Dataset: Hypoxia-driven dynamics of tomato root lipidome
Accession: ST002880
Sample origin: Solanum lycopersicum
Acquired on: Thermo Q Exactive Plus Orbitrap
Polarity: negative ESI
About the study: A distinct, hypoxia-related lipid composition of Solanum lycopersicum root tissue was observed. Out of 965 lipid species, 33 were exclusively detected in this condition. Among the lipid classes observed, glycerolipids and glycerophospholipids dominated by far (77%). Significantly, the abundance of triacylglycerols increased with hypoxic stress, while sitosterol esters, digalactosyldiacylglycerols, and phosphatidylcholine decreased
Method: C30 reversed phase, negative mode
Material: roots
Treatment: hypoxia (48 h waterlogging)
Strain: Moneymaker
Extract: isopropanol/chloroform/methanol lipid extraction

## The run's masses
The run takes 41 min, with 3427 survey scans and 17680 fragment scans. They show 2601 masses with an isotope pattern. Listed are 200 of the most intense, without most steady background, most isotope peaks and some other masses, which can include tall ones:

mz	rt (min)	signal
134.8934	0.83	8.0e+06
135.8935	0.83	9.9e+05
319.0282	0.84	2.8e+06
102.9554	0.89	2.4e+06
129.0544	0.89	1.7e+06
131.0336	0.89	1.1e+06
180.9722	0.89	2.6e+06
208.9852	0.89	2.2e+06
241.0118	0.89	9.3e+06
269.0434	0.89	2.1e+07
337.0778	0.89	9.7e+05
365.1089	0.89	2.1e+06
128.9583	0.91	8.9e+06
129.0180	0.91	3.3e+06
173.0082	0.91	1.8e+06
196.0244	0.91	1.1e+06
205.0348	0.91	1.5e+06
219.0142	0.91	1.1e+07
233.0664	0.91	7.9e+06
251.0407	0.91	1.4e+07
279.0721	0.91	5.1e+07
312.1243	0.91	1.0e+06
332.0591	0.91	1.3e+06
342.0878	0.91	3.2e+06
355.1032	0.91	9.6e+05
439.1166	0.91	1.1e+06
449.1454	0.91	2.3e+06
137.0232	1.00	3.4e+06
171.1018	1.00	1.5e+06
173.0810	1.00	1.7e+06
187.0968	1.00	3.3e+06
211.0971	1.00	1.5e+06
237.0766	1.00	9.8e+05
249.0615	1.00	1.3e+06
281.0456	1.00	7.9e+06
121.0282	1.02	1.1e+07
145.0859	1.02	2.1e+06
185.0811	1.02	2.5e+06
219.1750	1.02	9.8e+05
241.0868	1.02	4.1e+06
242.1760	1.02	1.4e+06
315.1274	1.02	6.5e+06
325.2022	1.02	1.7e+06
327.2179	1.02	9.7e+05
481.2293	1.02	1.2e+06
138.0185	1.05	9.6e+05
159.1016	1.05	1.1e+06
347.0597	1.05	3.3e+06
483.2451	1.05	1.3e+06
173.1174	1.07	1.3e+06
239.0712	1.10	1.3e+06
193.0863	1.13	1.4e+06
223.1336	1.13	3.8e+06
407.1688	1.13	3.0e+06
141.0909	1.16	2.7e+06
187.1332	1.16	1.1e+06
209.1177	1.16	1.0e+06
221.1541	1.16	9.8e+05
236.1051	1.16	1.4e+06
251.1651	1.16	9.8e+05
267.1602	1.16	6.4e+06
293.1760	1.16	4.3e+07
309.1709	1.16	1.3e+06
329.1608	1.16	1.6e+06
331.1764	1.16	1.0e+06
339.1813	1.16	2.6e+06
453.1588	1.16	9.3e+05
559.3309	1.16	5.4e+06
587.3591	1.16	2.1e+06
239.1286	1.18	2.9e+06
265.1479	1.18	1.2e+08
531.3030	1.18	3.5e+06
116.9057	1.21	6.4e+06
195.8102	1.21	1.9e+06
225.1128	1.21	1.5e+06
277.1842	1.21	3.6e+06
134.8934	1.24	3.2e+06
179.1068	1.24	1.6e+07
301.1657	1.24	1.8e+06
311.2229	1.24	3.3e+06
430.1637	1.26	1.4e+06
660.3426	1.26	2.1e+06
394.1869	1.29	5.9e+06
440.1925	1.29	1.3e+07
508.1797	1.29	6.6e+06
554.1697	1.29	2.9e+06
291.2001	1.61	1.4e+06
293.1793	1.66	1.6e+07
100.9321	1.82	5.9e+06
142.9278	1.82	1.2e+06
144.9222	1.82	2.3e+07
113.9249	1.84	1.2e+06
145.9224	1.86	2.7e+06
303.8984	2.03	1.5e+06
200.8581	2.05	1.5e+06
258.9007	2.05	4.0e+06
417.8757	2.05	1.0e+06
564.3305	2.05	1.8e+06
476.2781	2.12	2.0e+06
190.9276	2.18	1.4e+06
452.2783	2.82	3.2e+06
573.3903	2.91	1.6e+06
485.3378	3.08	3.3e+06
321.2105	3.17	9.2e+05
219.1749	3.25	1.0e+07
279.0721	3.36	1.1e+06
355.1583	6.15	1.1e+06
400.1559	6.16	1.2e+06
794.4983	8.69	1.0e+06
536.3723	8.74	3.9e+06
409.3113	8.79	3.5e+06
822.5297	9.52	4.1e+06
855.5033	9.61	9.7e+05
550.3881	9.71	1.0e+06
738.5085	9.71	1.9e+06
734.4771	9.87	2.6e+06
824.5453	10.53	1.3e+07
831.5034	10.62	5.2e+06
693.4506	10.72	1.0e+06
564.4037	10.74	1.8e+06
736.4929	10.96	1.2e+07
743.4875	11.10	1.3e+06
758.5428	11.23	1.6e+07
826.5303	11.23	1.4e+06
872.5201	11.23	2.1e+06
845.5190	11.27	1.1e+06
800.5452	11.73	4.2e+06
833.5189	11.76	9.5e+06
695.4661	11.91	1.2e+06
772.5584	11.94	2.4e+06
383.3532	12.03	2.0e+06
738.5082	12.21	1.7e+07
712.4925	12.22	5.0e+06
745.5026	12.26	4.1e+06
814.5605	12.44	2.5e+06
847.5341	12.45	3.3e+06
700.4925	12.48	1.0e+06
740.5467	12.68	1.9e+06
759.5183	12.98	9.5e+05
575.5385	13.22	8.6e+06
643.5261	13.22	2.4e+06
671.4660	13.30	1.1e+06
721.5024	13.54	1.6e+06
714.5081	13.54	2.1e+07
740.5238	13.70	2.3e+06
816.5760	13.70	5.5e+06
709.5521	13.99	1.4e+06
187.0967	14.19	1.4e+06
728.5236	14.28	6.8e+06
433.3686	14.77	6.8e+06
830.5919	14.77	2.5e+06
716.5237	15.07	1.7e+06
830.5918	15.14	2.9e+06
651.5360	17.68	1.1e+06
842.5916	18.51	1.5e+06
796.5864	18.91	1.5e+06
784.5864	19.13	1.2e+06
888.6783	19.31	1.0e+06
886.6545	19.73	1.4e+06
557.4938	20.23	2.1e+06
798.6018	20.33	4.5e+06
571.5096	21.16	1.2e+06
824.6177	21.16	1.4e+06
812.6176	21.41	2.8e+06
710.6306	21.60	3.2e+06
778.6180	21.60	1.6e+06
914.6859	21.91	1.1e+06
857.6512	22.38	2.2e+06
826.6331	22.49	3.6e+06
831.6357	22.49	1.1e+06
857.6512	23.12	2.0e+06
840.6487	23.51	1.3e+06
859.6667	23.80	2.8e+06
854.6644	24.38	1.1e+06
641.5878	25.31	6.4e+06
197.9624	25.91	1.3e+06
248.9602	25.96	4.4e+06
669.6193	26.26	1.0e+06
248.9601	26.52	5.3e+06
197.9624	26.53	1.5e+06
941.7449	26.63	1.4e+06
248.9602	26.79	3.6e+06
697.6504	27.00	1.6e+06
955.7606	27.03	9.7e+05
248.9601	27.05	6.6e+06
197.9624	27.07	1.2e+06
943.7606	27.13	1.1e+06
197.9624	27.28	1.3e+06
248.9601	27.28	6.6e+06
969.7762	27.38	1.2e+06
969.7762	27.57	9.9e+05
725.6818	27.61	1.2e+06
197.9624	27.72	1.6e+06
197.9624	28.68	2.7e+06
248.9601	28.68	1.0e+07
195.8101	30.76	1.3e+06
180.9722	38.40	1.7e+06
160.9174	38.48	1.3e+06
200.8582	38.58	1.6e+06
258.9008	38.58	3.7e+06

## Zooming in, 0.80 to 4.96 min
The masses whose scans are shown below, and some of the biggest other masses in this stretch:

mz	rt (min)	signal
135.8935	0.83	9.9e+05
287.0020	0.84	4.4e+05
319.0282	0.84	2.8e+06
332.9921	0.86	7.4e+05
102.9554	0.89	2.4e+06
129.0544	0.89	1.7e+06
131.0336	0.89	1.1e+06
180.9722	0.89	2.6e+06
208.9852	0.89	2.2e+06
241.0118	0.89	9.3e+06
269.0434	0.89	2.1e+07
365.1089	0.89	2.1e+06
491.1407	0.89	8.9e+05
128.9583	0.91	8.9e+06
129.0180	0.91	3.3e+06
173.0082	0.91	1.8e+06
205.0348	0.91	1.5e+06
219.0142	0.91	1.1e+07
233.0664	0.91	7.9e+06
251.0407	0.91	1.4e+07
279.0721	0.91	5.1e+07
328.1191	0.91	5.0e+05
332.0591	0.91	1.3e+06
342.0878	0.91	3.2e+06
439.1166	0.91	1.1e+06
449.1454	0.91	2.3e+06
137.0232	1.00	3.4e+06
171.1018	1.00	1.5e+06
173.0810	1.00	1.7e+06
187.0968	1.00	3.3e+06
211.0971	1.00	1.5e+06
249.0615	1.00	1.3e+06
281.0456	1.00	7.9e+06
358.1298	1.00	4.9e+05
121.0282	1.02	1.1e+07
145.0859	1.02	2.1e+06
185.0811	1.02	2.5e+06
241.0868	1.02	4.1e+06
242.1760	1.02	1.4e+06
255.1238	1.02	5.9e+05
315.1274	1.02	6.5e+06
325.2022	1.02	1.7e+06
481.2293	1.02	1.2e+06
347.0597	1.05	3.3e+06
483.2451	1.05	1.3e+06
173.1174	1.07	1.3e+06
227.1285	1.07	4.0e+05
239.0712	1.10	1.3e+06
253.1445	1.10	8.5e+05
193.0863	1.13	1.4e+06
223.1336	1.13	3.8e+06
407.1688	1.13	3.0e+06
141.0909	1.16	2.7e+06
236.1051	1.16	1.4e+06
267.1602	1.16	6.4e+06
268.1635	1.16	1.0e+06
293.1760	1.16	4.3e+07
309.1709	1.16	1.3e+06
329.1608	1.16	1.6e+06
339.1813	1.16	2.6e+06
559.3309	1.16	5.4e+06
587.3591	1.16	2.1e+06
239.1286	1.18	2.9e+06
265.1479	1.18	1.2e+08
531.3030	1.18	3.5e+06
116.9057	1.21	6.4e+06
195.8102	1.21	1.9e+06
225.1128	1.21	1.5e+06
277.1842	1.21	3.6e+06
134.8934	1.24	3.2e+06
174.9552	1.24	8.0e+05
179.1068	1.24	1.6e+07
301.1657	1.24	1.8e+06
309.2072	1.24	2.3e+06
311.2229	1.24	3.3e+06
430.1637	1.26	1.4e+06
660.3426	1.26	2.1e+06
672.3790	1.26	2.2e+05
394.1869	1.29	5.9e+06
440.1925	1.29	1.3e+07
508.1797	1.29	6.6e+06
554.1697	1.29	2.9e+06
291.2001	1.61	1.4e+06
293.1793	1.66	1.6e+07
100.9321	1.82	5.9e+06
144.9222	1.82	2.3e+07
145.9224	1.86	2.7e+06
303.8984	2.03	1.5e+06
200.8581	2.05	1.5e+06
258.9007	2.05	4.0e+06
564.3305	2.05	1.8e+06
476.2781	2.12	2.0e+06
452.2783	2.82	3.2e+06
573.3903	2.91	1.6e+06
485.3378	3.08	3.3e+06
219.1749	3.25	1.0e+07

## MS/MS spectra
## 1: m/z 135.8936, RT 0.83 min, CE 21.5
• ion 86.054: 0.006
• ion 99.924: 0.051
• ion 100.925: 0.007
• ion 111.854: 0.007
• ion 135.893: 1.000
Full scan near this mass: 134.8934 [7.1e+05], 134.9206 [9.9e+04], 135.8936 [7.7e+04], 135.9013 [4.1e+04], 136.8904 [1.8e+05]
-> Likely inorganic or metal-containing ion.

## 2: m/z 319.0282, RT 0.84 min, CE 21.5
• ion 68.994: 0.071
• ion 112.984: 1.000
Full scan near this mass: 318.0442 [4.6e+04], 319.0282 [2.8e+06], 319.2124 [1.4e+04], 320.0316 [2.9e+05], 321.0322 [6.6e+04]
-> Ion formula C9H12NaO11-; adduct and structure open. Another ion of the same compound would help confirm this.

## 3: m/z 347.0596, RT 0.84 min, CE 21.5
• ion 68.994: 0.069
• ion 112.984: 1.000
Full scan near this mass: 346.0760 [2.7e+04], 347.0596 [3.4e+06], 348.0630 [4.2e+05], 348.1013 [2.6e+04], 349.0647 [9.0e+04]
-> Ion formula probably C11H14F3O9-. Another ion of the same compound would help confirm this.

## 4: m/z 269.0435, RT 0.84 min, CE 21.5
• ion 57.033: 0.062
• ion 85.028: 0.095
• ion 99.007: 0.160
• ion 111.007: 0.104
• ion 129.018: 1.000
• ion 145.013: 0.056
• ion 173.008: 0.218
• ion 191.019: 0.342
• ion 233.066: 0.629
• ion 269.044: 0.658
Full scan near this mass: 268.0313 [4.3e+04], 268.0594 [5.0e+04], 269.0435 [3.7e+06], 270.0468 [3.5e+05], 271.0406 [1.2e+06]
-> Ion formula probably C9H14ClO7-.

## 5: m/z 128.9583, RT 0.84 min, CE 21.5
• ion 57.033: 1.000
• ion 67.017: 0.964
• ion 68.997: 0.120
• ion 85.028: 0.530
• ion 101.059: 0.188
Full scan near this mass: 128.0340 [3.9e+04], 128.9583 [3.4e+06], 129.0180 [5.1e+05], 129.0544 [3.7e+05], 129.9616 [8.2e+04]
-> Likely inorganic or metal-containing ion. A better scan would help confirm this.

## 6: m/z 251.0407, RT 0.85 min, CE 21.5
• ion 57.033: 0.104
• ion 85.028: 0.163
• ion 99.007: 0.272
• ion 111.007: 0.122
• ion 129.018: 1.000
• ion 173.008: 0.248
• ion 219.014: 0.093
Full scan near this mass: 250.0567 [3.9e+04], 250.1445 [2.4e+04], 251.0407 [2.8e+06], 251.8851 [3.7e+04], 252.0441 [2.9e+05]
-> Ion formula C8H11O9-; adduct and structure open.

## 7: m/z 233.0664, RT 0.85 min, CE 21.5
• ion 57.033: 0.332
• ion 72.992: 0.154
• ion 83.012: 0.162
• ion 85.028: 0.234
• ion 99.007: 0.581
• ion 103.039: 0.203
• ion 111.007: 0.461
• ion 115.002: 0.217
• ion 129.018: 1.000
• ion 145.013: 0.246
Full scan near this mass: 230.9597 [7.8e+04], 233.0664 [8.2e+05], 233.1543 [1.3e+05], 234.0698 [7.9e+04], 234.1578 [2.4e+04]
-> Appears at about the same time as scan 4, and the two masses fit one molecule, C9H14O7, as [M+Cl]- there and [M-H]- here. That would make the ion C9H13O7-.

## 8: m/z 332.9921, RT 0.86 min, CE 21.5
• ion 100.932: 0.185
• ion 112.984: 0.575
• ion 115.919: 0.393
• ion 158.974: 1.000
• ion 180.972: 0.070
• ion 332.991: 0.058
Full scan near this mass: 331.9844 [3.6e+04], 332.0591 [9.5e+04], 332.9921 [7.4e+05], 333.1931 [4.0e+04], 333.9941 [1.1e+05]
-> Likely inorganic or metal-containing ion.

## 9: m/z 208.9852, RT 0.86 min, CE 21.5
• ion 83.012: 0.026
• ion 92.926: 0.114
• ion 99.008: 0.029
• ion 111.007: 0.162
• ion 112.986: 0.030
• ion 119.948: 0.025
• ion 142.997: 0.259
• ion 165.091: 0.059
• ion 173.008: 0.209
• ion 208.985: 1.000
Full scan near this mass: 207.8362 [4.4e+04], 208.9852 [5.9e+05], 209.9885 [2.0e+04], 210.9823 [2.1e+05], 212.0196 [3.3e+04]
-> Ion formula C6H6ClO6-; adduct and structure open. A better scan would help confirm this.

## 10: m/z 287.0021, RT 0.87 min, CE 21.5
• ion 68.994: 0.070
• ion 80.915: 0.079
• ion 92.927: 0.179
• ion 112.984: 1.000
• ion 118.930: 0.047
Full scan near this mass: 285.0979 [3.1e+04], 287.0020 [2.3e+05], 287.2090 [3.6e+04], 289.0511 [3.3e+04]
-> Likely inorganic or metal-containing ion.

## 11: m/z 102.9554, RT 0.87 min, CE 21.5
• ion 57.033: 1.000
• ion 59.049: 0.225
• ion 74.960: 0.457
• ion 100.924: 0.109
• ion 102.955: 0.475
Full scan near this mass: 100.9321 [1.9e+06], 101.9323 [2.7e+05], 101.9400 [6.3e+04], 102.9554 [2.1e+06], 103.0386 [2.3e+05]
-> Likely inorganic or metal-containing ion. A better scan would help confirm this.

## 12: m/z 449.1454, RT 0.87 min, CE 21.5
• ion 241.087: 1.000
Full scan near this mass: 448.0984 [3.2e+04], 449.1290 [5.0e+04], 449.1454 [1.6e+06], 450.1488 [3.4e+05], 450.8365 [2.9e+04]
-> Ion formula C22H25O10-; adduct and structure open. A better scan would help confirm this.
Annotated peaks:
- 241.087 C15H13O3-

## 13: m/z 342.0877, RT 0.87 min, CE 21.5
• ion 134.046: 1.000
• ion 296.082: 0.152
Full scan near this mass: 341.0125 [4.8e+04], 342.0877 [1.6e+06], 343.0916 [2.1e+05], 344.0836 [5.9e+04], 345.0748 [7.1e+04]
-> Ion formula C12H16N5O5S-; adduct and structure open.
Annotated peaks:
- 296.082 C11H14N5O3S- (loss of CH2O2)
- 134.046 C4H8NO4-

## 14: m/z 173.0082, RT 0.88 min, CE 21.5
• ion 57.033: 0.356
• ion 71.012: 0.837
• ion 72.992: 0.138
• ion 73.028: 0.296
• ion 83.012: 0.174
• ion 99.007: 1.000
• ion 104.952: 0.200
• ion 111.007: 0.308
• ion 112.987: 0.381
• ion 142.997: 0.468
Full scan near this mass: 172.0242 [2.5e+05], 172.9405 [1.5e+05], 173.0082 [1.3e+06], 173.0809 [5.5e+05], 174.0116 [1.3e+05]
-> Appears at about the same time as scan 4, which has this ion among its fragments, so it may be a piece broken off in the ion source. Going by this scan only: Losses from the precursor: CH2O to 142.997, C2H4O2 to 112.987, C2H2O3 to 99.007. Formula: undetermined. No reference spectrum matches.

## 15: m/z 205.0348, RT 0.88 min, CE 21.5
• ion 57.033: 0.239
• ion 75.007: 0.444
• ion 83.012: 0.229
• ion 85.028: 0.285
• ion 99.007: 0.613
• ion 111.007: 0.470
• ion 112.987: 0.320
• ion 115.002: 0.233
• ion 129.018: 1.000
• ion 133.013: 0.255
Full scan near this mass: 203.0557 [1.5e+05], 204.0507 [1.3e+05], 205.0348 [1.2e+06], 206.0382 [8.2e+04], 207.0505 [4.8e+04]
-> Elutes with scan 6, and together they fit one molecule, C7H10O7, as [M+HCOO]- there and [M-H]- here. So this ion is probably C7H9O7-.

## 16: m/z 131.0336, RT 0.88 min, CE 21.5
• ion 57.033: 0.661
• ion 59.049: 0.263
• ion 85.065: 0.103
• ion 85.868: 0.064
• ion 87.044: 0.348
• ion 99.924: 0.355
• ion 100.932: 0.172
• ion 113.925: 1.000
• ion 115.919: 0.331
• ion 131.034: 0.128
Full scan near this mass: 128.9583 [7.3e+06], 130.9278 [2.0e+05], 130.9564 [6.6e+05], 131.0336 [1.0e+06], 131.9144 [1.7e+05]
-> Losses from the precursor: CO2 to 87.044, C2H2O3 to 57.033. Formula: undetermined. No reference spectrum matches.

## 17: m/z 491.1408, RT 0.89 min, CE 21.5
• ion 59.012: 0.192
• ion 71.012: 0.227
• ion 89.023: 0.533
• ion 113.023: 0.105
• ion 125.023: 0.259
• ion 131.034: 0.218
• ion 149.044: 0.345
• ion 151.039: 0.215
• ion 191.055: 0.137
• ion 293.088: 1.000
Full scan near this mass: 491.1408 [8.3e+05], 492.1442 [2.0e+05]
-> Putatively Gaultherin (C19H26O12, [M+HCOO]-): OC1C(COC2OCC(O)C(O)C2O)OC(Oc2ccccc2C(=O)OC)C(O)C1O No standard was run, so an isomer is possible.
Annotated peaks:
- 293.088 C11H17O9- (loss of C9H10O5)
- 191.055 C7H11O6-
- 151.039 C8H7O3-

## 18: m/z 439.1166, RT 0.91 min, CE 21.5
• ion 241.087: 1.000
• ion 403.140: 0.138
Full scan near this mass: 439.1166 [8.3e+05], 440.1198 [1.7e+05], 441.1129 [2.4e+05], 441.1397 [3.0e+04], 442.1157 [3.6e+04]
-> Ion formula C21H24ClO8-; adduct and structure open.
Annotated peaks:
- 403.140 C21H23O8- (loss of HCl)
- 241.087 C15H13O3- (loss of C6H11ClO5)

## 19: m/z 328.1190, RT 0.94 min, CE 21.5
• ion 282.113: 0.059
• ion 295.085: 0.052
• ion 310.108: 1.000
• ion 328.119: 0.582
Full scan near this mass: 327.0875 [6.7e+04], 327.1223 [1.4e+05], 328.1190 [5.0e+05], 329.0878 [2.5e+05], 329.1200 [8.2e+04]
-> Putatively N-trans-Feruloyloctopamine (C18H19NO5, [M-H]-): OC(CNC(=O)C=Cc1ccc(O)c(OC)c1)c1ccc(O)cc1.
Annotated peaks:
- 328.119 precursor
- 310.108 C18H16NO4- (loss of H2O)

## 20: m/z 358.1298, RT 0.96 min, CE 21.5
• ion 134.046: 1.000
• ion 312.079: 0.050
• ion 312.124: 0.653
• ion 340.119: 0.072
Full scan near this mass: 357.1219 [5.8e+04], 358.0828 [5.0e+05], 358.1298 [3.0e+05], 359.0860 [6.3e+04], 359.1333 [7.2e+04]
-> Ion formula C19H20NO6-; adduct and structure open. Another ion of the same compound would help confirm this.
Annotated peaks:
- 340.119 C19H18NO5- (loss of H2O)
- 312.124 C18H18NO4- (loss of CH2O2)
- 134.046 C4H8NO4-

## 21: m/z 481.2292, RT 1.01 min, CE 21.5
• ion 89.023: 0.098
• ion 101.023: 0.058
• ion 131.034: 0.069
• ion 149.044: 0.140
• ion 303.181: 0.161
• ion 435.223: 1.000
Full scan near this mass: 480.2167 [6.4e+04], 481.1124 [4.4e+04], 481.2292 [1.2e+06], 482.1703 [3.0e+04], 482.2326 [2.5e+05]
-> Ion formula C21H37O12-; adduct and structure open.
Annotated peaks:
- 435.223 C20H35O10- (loss of CH2O2)
- 303.181 C15H27O6- (loss of C6H10O6)

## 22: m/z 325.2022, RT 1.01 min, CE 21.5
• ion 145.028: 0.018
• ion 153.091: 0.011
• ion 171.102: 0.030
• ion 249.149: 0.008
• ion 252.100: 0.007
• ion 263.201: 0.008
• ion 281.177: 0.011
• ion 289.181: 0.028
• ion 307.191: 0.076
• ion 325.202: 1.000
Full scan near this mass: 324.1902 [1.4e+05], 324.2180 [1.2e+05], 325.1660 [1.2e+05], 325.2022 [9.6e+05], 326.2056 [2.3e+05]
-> Ion formula C18H29O5-; adduct and structure open.
Annotated peaks:
- 325.202 precursor
- 307.191 C18H27O4- (loss of H2O)
- 289.181 C18H25O3- (loss of 2 H2O)
- 263.201 C17H27O2- (loss of CH2O3)
- 249.149 C15H21O3- (loss of C3H8O2)
- 171.102 C9H15O3- (loss of C9H14O2)
- 153.091 C9H13O2- (loss of C9H16O3)

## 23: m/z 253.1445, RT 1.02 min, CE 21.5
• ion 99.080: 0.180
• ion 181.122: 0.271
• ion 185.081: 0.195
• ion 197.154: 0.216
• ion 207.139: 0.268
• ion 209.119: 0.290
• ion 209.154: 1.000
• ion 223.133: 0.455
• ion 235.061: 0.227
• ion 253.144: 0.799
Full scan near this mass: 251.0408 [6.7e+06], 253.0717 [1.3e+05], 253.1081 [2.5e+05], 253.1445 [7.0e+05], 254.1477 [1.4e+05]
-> Ion formula C14H21O4-; adduct and structure open.
Annotated peaks:
- 253.144 precursor
- 223.133 C13H19O3- (loss of CH2O)
- 209.154 C13H21O2- (loss of CO2)
- 209.119 C12H17O3- (loss of C2H4O)
- 207.139 C13H19O2- (loss of CH2O2)
- 197.154 C12H21O2- (loss of C2O2)
- 185.081 C9H13O4- (loss of C5H8)
- 181.122 C11H17O2- (loss of C3H4O2)

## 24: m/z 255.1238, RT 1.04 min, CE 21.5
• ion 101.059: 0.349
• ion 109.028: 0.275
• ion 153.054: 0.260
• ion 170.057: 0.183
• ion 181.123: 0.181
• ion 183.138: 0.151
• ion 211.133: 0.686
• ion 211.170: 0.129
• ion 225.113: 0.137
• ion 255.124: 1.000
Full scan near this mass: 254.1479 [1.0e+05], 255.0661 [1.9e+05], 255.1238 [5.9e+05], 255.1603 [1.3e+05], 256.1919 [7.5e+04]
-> Ion formula C13H19O5-; adduct and structure open.
Annotated peaks:
- 255.124 precursor
- 225.113 C12H17O4- (loss of CH2O)
- 211.133 C12H19O3- (loss of CO2)
- 181.123 C11H17O2- (loss of C2H2O3)
- 170.057 C8H10O4-•

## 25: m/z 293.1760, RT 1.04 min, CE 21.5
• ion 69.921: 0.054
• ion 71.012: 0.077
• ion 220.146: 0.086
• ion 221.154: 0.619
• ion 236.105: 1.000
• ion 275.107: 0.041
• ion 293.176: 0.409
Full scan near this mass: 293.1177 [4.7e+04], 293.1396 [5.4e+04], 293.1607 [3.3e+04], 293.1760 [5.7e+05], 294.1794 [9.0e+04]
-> Ion formula C17H25O4-; adduct and structure open.
Annotated peaks:
- 293.176 precursor
- 236.105 C13H16O4-•
- 221.154 C14H21O2- (loss of C3H4O2)

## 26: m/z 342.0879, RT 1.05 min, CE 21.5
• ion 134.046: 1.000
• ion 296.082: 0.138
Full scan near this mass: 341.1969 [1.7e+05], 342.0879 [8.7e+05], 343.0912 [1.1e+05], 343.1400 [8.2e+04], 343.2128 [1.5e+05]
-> Ion formula C12H16N5O5S-; adduct and structure open.
Annotated peaks:
- 296.082 C11H14N5O3S- (loss of CH2O2)
- 134.046 C4H8NO4-

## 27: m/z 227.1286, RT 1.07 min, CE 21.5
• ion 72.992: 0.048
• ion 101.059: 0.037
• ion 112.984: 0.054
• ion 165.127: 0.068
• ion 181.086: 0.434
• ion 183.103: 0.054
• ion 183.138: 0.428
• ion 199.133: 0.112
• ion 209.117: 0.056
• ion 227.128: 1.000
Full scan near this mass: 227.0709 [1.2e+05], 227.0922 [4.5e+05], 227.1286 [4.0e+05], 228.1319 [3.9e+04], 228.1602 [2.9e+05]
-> Likely formula C12H20O4 ([M-H]-, ion C12H19O4-).
Annotated peaks:
- 227.128 precursor
- 199.133 C11H19O3- (loss of CO)
- 183.138 C11H19O2- (loss of CO2)
- 183.103 C10H15O3- (loss of C2H4O)
- 181.086 C10H13O3- (loss of C2H6O)

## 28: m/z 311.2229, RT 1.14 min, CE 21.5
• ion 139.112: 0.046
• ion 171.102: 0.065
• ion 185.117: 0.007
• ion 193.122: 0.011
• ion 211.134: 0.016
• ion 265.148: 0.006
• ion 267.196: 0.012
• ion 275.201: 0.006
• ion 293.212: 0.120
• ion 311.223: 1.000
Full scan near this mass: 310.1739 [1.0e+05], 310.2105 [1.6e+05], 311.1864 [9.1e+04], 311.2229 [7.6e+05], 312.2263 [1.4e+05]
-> Ion formula C18H31O4-; adduct and structure open.
Annotated peaks:
- 311.223 precursor
- 293.212 C18H29O3- (loss of H2O)
- 275.201 C18H27O2- (loss of 2 H2O)
- 267.196 C16H27O3- (loss of C2H4O)
- 211.134 C12H19O3- (loss of C6H12O)
- 193.122 C12H17O2- (loss of C6H14O2)
- 171.102 C9H15O3- (loss of C9H16O)

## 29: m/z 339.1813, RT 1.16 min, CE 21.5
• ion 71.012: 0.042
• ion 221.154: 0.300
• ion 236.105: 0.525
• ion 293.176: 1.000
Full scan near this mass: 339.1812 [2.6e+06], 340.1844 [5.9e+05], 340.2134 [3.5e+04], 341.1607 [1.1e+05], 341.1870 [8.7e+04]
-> Appears at about the same time as scan 25, and together they fit one molecule, C17H26O4, as [M-H]- there and [M+HCOO]- here. So this ion is probably C18H27O6-.
Annotated peaks:
- 293.176 C17H25O4- (loss of CH2O2)
- 236.105 C13H16O4-•
- 221.154 C14H21O2- (loss of C4H6O4)

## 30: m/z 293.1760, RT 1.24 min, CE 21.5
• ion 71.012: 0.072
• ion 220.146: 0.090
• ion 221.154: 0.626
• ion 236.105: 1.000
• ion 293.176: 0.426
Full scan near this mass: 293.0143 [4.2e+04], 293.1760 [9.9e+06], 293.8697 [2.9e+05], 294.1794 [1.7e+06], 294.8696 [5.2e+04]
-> Ion formula C17H25O4-; adduct and structure open.
Annotated peaks:
- 293.176 precursor
- 236.105 C13H16O4-•
- 221.154 C14H21O2- (loss of C3H4O2)

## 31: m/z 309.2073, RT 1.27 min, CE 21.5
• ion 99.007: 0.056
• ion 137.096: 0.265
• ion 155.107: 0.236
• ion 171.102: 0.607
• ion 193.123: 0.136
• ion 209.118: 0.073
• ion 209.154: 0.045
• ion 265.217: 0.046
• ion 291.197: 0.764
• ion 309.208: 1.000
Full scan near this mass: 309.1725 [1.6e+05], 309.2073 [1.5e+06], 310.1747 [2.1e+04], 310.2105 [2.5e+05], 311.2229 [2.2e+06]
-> Ion formula C18H29O4-; adduct and structure open.
Annotated peaks:
- 309.208 precursor
- 291.197 C18H27O3- (loss of H2O)
- 265.217 C17H29O2- (loss of CO2)
- 209.154 C13H21O2- (loss of C5H8O2)
- 209.118 C12H17O3- (loss of C6H12O)
- 193.123 C12H17O2- (loss of C6H12O2)
- 171.102 C9H15O3- (loss of C9H14O)

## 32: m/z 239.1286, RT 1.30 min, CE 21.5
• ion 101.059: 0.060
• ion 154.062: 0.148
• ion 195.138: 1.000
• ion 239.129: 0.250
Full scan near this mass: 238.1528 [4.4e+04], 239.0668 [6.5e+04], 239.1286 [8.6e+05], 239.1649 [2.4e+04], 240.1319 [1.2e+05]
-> Likely formula C13H20O4 ([M-H]-, ion C13H19O4-).
Candidates for C13H20O4 [M-H]-, with the chance of each:
- CC(C)CC(=O)C1=C(O)C(CC(C)C)OC1=O 0.07
- CC(C)(C)C(=O)C1(O)OC(=O)C=C1C(C)(C)C (in silico) 0.07
- something else 0.86
Annotated peaks:
- 239.129 precursor
- 195.138 C12H19O2- (loss of CO2)

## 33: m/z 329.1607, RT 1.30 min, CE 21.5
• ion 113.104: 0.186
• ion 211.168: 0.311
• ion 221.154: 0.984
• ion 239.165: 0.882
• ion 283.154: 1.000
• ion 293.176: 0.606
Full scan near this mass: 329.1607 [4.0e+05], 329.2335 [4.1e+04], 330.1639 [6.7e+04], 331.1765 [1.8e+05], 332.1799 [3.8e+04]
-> Ion formula C16H25O7-; adduct and structure open.
Annotated peaks:
- 283.154 C15H23O5- (loss of CH2O2)
- 239.165 C14H23O3- (loss of C2H2O4)
- 221.154 C14H21O2- (loss of C2H4O5)

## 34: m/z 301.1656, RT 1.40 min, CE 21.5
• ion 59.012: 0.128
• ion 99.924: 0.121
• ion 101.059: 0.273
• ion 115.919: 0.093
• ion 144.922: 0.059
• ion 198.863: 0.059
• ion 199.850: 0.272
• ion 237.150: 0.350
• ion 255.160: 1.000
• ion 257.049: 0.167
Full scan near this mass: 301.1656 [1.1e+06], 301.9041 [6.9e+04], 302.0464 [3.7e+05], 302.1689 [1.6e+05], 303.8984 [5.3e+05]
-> Ion formula C15H25O6-; adduct and structure open.
Annotated peaks:
- 255.160 C14H23O4- (loss of CH2O2)
- 237.150 C14H21O3- (loss of CH2O2 + H2O)

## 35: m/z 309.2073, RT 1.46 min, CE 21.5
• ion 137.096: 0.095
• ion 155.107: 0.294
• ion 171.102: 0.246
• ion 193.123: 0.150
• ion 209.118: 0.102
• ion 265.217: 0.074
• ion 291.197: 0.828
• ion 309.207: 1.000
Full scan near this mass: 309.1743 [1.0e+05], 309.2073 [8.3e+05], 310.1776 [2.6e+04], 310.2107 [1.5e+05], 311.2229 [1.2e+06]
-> Likely formula C18H30O4 ([M-H]-, ion C18H29O4-).
Annotated peaks:
- 309.207 precursor
- 291.197 C18H27O3- (loss of H2O)
- 265.217 C17H29O2- (loss of CO2)
- 209.118 C12H17O3- (loss of C6H12O)
- 193.123 C12H17O2- (loss of C6H12O2)
- 171.102 C9H15O3- (loss of C9H14O)

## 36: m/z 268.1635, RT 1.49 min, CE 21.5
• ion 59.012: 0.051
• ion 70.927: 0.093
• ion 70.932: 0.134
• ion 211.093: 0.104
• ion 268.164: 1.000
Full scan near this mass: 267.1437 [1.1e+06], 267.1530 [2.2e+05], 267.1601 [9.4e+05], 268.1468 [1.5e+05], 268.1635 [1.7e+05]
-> Ion formula probably C15H23O4-. What was isolated is the M+1 isotope of that ion.

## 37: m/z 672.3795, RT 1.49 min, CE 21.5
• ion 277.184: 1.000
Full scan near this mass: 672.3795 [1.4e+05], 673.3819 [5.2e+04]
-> Formula candidates: C30H58NO15- 0.18. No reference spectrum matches.

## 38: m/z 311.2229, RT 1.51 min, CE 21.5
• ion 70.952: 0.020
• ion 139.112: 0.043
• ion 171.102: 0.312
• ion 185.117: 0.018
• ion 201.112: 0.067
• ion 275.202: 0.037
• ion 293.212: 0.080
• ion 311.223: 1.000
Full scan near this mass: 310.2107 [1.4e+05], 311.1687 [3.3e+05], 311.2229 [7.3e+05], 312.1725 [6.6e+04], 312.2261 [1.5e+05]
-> Likely formula C18H32O4 ([M-H]-, ion C18H31O4-). A better scan would help confirm this.
Annotated peaks:
- 311.223 precursor
- 293.212 C18H29O3- (loss of H2O)
- 275.202 C18H27O2- (loss of 2 H2O)
- 201.112 C10H17O4- (loss of C8H14)
- 185.117 C10H17O3- (loss of C8H14O)
- 171.102 C9H15O3- (loss of C9H16O)

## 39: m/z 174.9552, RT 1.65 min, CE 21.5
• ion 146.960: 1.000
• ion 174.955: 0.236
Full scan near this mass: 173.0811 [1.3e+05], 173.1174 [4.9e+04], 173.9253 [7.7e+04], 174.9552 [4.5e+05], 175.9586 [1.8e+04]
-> Likely inorganic or metal-containing ion.

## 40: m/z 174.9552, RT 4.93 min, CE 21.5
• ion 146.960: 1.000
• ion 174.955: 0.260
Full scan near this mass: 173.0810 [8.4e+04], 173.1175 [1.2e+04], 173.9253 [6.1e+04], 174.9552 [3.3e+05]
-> Likely inorganic or metal-containing ion. A better scan would help confirm this.

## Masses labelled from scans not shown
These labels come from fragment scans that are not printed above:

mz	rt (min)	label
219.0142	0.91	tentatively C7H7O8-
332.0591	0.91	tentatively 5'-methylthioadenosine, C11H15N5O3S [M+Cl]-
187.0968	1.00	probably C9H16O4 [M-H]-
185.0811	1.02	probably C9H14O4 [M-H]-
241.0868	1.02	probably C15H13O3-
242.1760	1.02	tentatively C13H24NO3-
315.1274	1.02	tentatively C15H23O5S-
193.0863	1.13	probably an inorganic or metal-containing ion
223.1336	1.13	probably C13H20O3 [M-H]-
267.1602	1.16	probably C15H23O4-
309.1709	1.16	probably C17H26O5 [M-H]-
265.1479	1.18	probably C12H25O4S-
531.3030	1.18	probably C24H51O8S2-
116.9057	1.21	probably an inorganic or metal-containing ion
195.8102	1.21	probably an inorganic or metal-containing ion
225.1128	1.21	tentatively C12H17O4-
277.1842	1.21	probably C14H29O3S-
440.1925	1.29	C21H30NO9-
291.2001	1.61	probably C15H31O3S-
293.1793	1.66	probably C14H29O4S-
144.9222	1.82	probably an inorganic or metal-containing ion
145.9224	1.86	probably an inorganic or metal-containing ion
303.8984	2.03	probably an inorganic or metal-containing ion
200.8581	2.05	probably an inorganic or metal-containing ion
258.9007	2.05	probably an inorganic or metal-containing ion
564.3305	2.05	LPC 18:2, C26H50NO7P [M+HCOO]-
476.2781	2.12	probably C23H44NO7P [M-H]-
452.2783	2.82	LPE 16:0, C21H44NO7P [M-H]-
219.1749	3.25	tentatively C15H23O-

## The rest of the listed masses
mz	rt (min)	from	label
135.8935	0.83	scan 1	probably an inorganic or metal-containing ion
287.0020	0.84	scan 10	probably an inorganic or metal-containing ion
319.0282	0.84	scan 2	probably C9H12NaO11-
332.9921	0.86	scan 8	probably an inorganic or metal-containing ion
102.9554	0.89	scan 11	probably an inorganic or metal-containing ion
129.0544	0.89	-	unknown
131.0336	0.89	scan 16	unknown
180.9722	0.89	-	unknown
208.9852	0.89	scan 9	probably C6H6ClO6-
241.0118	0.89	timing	probably [M+Cl]- of the molecule that gives 251.0407 (C7H10O7)
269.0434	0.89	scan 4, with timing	probably [M+Cl]- of the molecule that gives 233.0664 (C9H14O7)
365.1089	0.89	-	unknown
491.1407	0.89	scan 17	putatively Gaultherin or an isomer, C19H26O12 [M+HCOO]-
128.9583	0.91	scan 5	probably an inorganic or metal-containing ion
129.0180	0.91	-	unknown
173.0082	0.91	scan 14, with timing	probably an in-source fragment of the molecule that gives 251.0407 (C7H10O7)
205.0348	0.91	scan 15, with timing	probably [M-H]- of the molecule that gives 251.0407 (C7H10O7)
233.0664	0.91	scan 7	probably C9H14O7 [M-H]-
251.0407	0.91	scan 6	probably C8H11O9-, which with 205.0348, 241.0118 and 173.0082 fits [M+HCOO]- of C7H10O7
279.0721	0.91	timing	probably [M+HCOO]- of the molecule that gives 233.0664 (C9H14O7)
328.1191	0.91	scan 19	putatively N-trans-Feruloyloctopamine, C18H19NO5 [M-H]-
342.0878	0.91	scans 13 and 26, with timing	probably [M+HCOO]- of the molecule that gives 332.0591 (tentatively 5'-methylthioadenosine)
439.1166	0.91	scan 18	C21H24ClO8-
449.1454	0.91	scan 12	probably C22H25O10-
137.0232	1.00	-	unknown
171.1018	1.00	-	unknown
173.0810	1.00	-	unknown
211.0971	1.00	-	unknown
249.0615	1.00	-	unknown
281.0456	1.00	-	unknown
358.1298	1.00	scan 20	probably C19H20NO6-
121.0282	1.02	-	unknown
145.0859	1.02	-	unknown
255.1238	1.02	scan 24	C13H19O5-
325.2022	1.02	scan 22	C18H29O5-
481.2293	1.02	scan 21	C21H37O12-
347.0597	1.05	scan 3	tentatively C11H14F3O9-
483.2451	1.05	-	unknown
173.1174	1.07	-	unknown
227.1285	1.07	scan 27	probably C12H20O4 [M-H]-
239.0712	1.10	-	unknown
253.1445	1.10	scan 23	C14H21O4-
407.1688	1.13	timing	probably [M+CF3COO]- of the molecule that gives 293.1760 (C17H26O4)
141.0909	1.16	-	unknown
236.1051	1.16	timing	probably an in-source fragment of the molecule that gives 293.1760 (C17H26O4)
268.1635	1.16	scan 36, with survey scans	probably an isotope peak of 267.1602
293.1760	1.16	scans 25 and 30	C17H25O4-, which with 339.1813, 407.1688, 587.3591 and 236.1051 fits [M-H]- of C17H26O4
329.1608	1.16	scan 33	C16H25O7-
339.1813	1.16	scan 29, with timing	probably [M+HCOO]- of the molecule that gives 293.1760 (C17H26O4)
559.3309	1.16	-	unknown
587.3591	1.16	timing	probably [2M-H]- of the molecule that gives 293.1760 (C17H26O4)
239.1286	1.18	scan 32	probably C13H20O4 [M-H]-
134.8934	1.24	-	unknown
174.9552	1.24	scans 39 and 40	probably an inorganic or metal-containing ion
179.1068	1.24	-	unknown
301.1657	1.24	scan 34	C15H25O6-
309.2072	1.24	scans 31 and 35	probably C18H30O4 [M-H]-
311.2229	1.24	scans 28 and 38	probably C18H32O4 [M-H]-
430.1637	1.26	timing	probably [M+Cl]- of the molecule that gives 440.1925 (C20H29NO7)
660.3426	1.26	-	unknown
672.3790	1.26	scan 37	unknown
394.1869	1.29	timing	probably [M-H]- of the molecule that gives 440.1925 (C20H29NO7)
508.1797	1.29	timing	probably [M+HCOO+HCOONa]- of the molecule that gives 440.1925 (C20H29NO7)
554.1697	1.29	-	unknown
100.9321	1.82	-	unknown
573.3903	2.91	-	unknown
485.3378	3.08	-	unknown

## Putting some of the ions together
- At 0.91 min, 2 masses probably come from one molecule, tentatively 5'-methylthioadenosine (C11H15N5O3S): 332.0591 [M+Cl]- and 342.0878 [M+HCOO]-.
- At 0.91 min, 3 masses probably come from one molecule, C9H14O7: 233.0664 [M-H]-, 279.0721 [M+HCOO]- and 269.0434 [M+Cl]-.
- At 0.91 min, 4 masses probably come from one molecule, C7H10O7: 251.0407 [M+HCOO]-, 205.0348 [M-H]-, 241.0118 [M+Cl]- and 173.0082 fragment.
- At 1.16 min, 5 masses probably come from one molecule, C17H26O4: 293.1760 [M-H]-, 339.1813 [M+HCOO]-, 407.1688 [M+CF3COO]-, 587.3591 [2M-H]- and 236.1051 fragment.
- At 1.29 min, 4 masses probably come from one molecule, C20H29NO7: 440.1925 [M+HCOO]-, 394.1869 [M-H]-, 430.1637 [M+Cl]- and 508.1797 [M+HCOO+HCOONa]-.